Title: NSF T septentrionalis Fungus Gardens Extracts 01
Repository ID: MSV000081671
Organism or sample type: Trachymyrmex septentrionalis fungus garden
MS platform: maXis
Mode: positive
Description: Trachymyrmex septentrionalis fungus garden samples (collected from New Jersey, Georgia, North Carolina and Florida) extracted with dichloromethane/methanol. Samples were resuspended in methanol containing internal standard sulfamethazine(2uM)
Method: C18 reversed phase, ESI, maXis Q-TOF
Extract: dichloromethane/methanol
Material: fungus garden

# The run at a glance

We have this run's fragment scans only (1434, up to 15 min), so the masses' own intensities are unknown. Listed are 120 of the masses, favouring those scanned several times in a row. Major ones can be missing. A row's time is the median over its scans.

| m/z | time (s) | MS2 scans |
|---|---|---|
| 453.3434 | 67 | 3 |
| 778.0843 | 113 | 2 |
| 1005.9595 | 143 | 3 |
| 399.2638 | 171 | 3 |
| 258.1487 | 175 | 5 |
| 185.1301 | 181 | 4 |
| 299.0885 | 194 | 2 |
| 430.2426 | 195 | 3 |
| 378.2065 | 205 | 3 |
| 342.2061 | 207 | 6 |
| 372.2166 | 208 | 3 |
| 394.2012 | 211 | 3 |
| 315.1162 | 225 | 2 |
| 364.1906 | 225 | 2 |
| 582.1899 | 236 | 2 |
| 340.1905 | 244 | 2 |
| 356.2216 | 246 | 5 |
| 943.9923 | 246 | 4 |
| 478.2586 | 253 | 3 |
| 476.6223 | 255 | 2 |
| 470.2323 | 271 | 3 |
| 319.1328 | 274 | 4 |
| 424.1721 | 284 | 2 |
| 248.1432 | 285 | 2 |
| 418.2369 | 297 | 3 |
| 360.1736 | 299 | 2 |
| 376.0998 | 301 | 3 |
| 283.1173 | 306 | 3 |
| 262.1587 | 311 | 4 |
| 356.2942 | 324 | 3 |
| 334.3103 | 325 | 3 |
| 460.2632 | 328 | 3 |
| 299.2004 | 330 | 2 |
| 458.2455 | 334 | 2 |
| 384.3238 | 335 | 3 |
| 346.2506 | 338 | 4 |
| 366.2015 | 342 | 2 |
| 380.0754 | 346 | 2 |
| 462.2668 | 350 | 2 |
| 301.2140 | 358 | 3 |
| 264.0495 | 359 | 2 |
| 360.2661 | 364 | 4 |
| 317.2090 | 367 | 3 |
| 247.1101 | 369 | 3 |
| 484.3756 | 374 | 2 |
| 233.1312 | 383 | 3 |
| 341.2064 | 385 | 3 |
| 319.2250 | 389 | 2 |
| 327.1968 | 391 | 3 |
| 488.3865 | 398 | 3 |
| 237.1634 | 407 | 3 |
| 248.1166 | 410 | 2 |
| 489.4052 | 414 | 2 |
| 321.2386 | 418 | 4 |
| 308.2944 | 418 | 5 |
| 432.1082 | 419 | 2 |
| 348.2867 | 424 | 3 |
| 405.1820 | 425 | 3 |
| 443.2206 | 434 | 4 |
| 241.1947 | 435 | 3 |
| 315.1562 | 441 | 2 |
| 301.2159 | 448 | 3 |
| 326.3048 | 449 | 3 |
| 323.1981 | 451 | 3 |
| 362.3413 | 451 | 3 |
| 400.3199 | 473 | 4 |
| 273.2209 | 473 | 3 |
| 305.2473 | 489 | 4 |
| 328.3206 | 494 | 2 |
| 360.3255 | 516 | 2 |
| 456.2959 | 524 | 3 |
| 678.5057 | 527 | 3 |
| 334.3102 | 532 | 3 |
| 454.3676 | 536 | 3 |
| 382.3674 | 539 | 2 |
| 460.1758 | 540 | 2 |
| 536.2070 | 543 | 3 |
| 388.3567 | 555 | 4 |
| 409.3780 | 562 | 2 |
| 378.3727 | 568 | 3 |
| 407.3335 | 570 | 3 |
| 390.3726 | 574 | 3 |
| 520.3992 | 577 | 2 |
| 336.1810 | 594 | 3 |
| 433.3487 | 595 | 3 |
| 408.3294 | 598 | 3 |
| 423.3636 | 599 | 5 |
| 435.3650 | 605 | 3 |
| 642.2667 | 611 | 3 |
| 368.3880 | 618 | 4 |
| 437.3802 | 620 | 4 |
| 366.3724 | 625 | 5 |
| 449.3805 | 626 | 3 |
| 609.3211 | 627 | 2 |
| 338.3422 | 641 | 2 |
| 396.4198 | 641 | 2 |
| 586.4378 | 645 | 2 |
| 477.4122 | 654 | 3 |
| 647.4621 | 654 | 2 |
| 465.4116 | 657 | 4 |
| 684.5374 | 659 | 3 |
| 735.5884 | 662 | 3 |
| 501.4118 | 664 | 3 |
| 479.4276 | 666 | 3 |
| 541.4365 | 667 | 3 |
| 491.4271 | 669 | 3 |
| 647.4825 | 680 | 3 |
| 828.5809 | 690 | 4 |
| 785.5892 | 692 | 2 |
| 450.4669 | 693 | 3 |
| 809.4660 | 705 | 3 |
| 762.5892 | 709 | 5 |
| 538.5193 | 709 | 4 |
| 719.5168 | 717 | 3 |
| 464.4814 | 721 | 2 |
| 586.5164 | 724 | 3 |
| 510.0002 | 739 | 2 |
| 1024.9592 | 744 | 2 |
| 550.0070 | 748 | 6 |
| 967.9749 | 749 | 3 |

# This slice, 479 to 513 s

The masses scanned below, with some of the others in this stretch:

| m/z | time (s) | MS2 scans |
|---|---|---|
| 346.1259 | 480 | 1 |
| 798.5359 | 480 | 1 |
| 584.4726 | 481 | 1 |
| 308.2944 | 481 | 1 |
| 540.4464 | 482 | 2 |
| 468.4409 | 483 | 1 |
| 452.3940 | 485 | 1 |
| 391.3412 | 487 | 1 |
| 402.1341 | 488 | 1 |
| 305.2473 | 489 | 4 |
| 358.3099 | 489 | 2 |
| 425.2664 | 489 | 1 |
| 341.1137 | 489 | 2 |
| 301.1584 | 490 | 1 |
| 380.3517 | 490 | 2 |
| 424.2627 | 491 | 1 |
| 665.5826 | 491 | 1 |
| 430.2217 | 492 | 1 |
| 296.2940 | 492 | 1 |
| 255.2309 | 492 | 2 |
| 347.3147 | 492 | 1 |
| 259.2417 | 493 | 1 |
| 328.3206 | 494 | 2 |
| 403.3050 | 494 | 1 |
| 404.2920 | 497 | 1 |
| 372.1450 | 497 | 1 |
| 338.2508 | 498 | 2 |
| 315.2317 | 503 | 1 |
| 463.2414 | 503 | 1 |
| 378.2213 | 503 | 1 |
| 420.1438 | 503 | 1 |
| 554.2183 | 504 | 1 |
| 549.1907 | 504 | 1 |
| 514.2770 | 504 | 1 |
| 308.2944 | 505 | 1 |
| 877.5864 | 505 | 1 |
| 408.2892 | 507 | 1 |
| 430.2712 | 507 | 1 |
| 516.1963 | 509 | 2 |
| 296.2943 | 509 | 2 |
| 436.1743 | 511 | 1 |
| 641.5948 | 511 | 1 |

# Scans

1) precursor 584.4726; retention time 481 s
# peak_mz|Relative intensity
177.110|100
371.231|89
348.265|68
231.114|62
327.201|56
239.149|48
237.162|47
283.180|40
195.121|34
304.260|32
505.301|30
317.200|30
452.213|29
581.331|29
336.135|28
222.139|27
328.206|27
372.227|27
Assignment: Best ion formula, uncertain: C30H66NO9+.

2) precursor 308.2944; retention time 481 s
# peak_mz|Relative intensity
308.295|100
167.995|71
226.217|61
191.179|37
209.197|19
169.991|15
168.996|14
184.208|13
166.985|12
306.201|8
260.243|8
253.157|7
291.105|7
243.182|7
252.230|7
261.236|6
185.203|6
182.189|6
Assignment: Best ion formula, uncertain: C20H38NO+.

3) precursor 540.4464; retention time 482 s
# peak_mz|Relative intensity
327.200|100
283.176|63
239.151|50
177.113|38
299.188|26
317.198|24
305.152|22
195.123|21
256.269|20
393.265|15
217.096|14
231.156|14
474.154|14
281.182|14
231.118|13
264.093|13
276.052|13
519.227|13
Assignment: Best ion formula, uncertain: C28H62NO8+.

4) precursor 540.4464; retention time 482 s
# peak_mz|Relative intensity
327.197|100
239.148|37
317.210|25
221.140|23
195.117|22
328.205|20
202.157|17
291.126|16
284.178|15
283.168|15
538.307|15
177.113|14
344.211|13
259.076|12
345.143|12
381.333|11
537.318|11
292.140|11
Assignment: Best ion formula, uncertain: C28H62NO8+.

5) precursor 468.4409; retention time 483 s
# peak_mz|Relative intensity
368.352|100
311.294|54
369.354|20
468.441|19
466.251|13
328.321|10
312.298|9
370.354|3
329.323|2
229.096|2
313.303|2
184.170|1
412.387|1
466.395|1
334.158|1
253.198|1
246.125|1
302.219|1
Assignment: Tentatively CCCCCCCCCCCCCCCCCC(=O)OCCN1C(C)(C)CC(O)CC1(C)C or a related isomer (C29H57NO3, [M+H]+). Class: Fatty Acyls.
Peaks:
468.441 precursor
368.352 C23H46NO2+
328.321 C20H42NO2+
311.294 C20H39O2+

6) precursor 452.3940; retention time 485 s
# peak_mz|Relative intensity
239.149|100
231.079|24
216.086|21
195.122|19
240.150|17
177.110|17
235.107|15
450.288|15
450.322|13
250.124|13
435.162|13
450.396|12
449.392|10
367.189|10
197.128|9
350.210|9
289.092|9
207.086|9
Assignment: Best ion formula, uncertain: C24H54NO6+.

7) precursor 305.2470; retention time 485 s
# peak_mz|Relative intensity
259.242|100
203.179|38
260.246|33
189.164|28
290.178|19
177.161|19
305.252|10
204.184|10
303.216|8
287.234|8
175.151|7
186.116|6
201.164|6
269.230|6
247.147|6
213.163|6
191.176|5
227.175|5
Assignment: Composition C20H33O2+; not identified further. This scan alone may not settle the call.
Peaks:
259.242 C19H31+ (CH2O2 lost)
203.179 C15H23+
201.164 C15H21+
189.164 C14H21+
Ranked candidates for C20H32O2 [M+H]+:
8-Abietenic acid, CC(C)C1CCC2=C(CCC3C(C)(C(=O)O)CCCC23C)C1 0.11
8(14)-Abietenic acid, CC(C)C1C=C2CCC3C(C)(C(=O)O)CCCC3(C)C2CC1 0.09
Dihydroisopimaric acid, CCC1(C)CCC2C(=CCC3C(C)(C(=O)O)CCCC23C)C1 0.06
other 0.74

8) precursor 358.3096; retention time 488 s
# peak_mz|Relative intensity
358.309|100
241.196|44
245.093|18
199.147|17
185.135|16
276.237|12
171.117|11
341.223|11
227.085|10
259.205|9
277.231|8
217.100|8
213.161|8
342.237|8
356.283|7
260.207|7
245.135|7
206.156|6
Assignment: Best ion formula, uncertain: C24H40NO+.

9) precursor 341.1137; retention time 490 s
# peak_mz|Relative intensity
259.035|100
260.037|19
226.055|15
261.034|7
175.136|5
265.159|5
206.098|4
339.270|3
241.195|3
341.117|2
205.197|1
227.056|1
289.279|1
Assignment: C19H21N2S2+; most likely C19H20N2S2 as [M+H]+. No structure assigned.
Peaks:
341.117 precursor
259.035 C13H11N2S2+ (C6H10 lost)
226.055 C13H10N2S+•

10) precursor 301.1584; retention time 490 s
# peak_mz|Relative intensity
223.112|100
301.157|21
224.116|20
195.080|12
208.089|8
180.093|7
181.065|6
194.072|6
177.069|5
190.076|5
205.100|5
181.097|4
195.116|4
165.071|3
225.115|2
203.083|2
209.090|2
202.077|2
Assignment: C22H21O+; most likely C22H20O as [M+H]+. No structure assigned.
Peaks:
301.157 precursor
223.112 C16H15O+ (C6H6 lost)
205.100 C16H13+ (C6H8O lost)
195.080 C14H11O+
181.065 C13H9O+
177.069 C14H9+

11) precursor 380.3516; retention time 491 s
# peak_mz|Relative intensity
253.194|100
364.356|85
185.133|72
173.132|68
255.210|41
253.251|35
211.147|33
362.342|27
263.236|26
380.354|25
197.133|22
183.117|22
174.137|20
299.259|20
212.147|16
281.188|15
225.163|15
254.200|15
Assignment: Best ion formula, uncertain: C24H46NO2+. This scan alone may not settle the call.

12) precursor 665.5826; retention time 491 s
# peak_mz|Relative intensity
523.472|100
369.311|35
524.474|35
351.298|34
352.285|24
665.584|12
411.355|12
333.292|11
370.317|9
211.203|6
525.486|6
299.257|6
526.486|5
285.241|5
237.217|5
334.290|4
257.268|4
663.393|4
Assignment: Best ion formula, uncertain: C40H77N2O5+. This scan alone may not settle the call.
Peaks:
665.584 precursor
525.486 C33H65O4+
523.472 C33H63O4+
369.311 C21H41N2O3+
352.285 C21H38NO3+
299.257 C18H35O3+
285.241 C17H33O3+

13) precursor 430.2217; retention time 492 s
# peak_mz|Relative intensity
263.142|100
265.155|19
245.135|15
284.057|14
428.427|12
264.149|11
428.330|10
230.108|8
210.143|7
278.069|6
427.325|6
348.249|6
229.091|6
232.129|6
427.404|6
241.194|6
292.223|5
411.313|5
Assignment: Best ion formula, uncertain: C24H32NO6+.
Peaks:
263.142 C19H19O+

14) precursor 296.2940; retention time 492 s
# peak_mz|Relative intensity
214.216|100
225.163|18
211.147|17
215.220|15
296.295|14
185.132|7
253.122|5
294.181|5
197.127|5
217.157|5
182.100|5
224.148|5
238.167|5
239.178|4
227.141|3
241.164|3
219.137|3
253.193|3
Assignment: C19H38NO+; most likely C19H37NO as [M+H]+. No structure assigned.
Peaks:
296.295 precursor
214.216 C13H28NO+ (C6H10 lost)

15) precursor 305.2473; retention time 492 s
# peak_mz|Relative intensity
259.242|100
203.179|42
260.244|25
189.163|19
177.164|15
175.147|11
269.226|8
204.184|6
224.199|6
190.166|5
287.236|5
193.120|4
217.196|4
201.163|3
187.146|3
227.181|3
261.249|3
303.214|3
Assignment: Composition C20H33O2+; not identified further.
Peaks:
287.236 C20H31O+ (H2O lost)
269.226 C20H29+ (2 H2O lost)
259.242 C19H31+ (CH2O2 lost)
203.179 C15H23+
189.163 C14H21+
177.164 C13H21+
175.147 C13H19+

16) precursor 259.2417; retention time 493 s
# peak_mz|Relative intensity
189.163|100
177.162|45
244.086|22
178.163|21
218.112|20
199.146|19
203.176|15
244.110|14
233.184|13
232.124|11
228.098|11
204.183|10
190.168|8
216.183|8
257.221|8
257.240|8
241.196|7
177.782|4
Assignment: Best ion formula, uncertain: C19H31+. Some main peaks are unassigned, so the spectrum may be mixed.

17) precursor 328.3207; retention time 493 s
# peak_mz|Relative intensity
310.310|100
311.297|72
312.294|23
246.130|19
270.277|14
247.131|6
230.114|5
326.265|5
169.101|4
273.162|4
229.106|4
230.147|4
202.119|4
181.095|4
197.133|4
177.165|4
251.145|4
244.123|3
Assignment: Composition C20H42NO2+; not identified further.

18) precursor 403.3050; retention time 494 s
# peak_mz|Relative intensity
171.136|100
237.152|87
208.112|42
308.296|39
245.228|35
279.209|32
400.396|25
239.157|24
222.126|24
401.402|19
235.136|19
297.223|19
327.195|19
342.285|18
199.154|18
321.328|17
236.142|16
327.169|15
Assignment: Best ion formula, uncertain: C22H43O6+. This scan alone may not settle the call. Some main peaks are unassigned, so the spectrum may be mixed.

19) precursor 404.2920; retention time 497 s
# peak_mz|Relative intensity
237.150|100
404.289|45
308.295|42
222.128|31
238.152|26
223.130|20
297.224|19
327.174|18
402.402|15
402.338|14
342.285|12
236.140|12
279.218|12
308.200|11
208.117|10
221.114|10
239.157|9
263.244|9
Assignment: Best ion formula, uncertain: C26H39NNaO+. Another ion of the same compound would help confirm this.

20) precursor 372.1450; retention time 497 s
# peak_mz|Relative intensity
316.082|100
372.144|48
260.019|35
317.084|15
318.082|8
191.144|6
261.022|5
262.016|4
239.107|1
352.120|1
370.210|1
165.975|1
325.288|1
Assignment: C21H26NOS2+; most likely C21H25NOS2 as [M+H]+. No structure assigned. Class: Benzothiazoles.
Peaks:
372.144 precursor
316.082 C17H18NOS2+ (C4H8 lost)
260.019 C13H10NOS2+
Ranked candidates for C21H25NOS2 [M+H]+:
CC(C)(C)c1cc(Sc2nc3ccccc3s2)cc(C(C)(C)C)c1O (in silico) 0.19
CC(C)(C)c1cc(Sc2nc3ccccc3s2)c(O)c(C(C)(C)C)c1 (in silico) 0.04
other 0.77

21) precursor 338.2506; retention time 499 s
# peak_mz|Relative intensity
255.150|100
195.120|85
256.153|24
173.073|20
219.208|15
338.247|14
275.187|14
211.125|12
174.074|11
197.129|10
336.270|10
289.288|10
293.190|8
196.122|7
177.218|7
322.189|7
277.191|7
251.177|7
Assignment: Best ion formula, uncertain: C20H36NOS+. This scan alone may not settle the call. Some main peaks are unassigned, so the spectrum may be mixed.

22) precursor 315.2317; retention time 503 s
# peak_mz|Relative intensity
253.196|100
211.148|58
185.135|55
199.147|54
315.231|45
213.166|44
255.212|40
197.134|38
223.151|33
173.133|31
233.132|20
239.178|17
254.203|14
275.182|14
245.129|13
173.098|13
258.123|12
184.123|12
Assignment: C21H31O2+; most likely C21H30O2 as [M+H]+. No structure assigned.

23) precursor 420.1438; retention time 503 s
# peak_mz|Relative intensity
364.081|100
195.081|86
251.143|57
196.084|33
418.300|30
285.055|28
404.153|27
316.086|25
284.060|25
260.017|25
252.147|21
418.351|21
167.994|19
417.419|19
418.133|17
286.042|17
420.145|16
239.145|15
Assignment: Best ion formula, uncertain: C24H22NO6+.

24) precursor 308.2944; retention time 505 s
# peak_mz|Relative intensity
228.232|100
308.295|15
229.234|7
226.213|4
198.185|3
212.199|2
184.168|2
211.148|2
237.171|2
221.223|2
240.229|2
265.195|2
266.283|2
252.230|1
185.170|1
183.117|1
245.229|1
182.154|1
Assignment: Best ion formula, uncertain: C20H38NO+. This scan alone may not settle the call.
Peaks:
308.295 precursor
228.232 C14H30NO+ (C6H8 lost)

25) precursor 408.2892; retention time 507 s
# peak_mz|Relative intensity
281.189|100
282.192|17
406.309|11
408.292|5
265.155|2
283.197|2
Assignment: Composition C27H38NO2+; not identified further.
Peaks:
408.292 precursor
281.189 C20H25O+

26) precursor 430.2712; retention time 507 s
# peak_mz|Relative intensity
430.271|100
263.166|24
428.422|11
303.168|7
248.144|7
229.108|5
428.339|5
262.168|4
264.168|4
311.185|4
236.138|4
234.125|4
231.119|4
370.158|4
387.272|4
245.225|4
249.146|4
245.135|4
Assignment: Composition C27H37NNaO2+; not identified further. Another ion of the same compound would help confirm this.

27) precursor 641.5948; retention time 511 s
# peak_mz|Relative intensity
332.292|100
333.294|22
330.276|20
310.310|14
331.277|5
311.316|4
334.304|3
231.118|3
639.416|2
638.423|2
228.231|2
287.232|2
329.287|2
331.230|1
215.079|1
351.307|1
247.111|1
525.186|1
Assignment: Composition C40H78N2NaO2+; not identified further.
Peaks:
332.292 C20H39NNaO+
330.276 C20H37NNaO+
310.310 C20H40NO+

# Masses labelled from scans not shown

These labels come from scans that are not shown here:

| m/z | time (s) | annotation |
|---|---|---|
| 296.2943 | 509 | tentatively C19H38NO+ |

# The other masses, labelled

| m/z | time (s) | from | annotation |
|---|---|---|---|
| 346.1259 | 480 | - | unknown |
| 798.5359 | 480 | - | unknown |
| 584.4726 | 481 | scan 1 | tentatively C30H66NO9+ |
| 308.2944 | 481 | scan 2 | tentatively C20H38NO+ |
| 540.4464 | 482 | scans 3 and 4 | tentatively C28H62NO8+ |
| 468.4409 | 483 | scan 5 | tentatively CCCCCCCCCCCCCCCCCC(=O)OCCN1C(C)(C)CC(O)CC1(C)C or an isomer, C29H57NO3 [M+H]+, usually a lab contaminant |
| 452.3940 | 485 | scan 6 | tentatively C24H54NO6+ |
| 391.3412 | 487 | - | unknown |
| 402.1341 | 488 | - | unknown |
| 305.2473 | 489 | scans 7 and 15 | probably C20H33O2+ |
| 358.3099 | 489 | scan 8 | tentatively C24H40NO+ |
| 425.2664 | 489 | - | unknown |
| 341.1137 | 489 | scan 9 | probably C19H20N2S2 [M+H]+ |
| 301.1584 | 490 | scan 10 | probably C22H20O [M+H]+ |
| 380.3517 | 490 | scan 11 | tentatively C24H46NO2+ |
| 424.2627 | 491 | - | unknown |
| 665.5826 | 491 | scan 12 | tentatively C40H77N2O5+ |
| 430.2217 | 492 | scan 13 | tentatively C24H32NO6+ |
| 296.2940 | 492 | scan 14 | probably C19H37NO [M+H]+ |
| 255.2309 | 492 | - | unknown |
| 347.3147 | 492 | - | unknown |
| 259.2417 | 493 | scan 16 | tentatively C19H31+ (the spectrum may be mixed) |
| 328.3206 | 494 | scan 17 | probably C20H42NO2+ |
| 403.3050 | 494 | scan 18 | tentatively C22H43O6+ (the spectrum may be mixed) |
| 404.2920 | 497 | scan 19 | tentatively C26H39NNaO+ |
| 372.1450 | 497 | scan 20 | probably C21H25NOS2 [M+H]+ |
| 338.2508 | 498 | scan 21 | tentatively C20H36NOS+ (the spectrum may be mixed) |
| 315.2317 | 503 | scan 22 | probably C21H30O2 [M+H]+ |
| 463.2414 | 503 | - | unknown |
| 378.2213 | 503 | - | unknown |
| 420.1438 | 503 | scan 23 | tentatively C24H22NO6+ |
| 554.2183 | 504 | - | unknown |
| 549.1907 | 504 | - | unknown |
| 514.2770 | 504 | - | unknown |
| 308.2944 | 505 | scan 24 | tentatively C20H38NO+ |
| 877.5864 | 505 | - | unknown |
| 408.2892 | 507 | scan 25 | C27H38NO2+ |
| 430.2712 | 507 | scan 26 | probably C27H37NNaO2+ |
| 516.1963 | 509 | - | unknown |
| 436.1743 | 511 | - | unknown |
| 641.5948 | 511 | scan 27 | C40H78N2NaO2+ |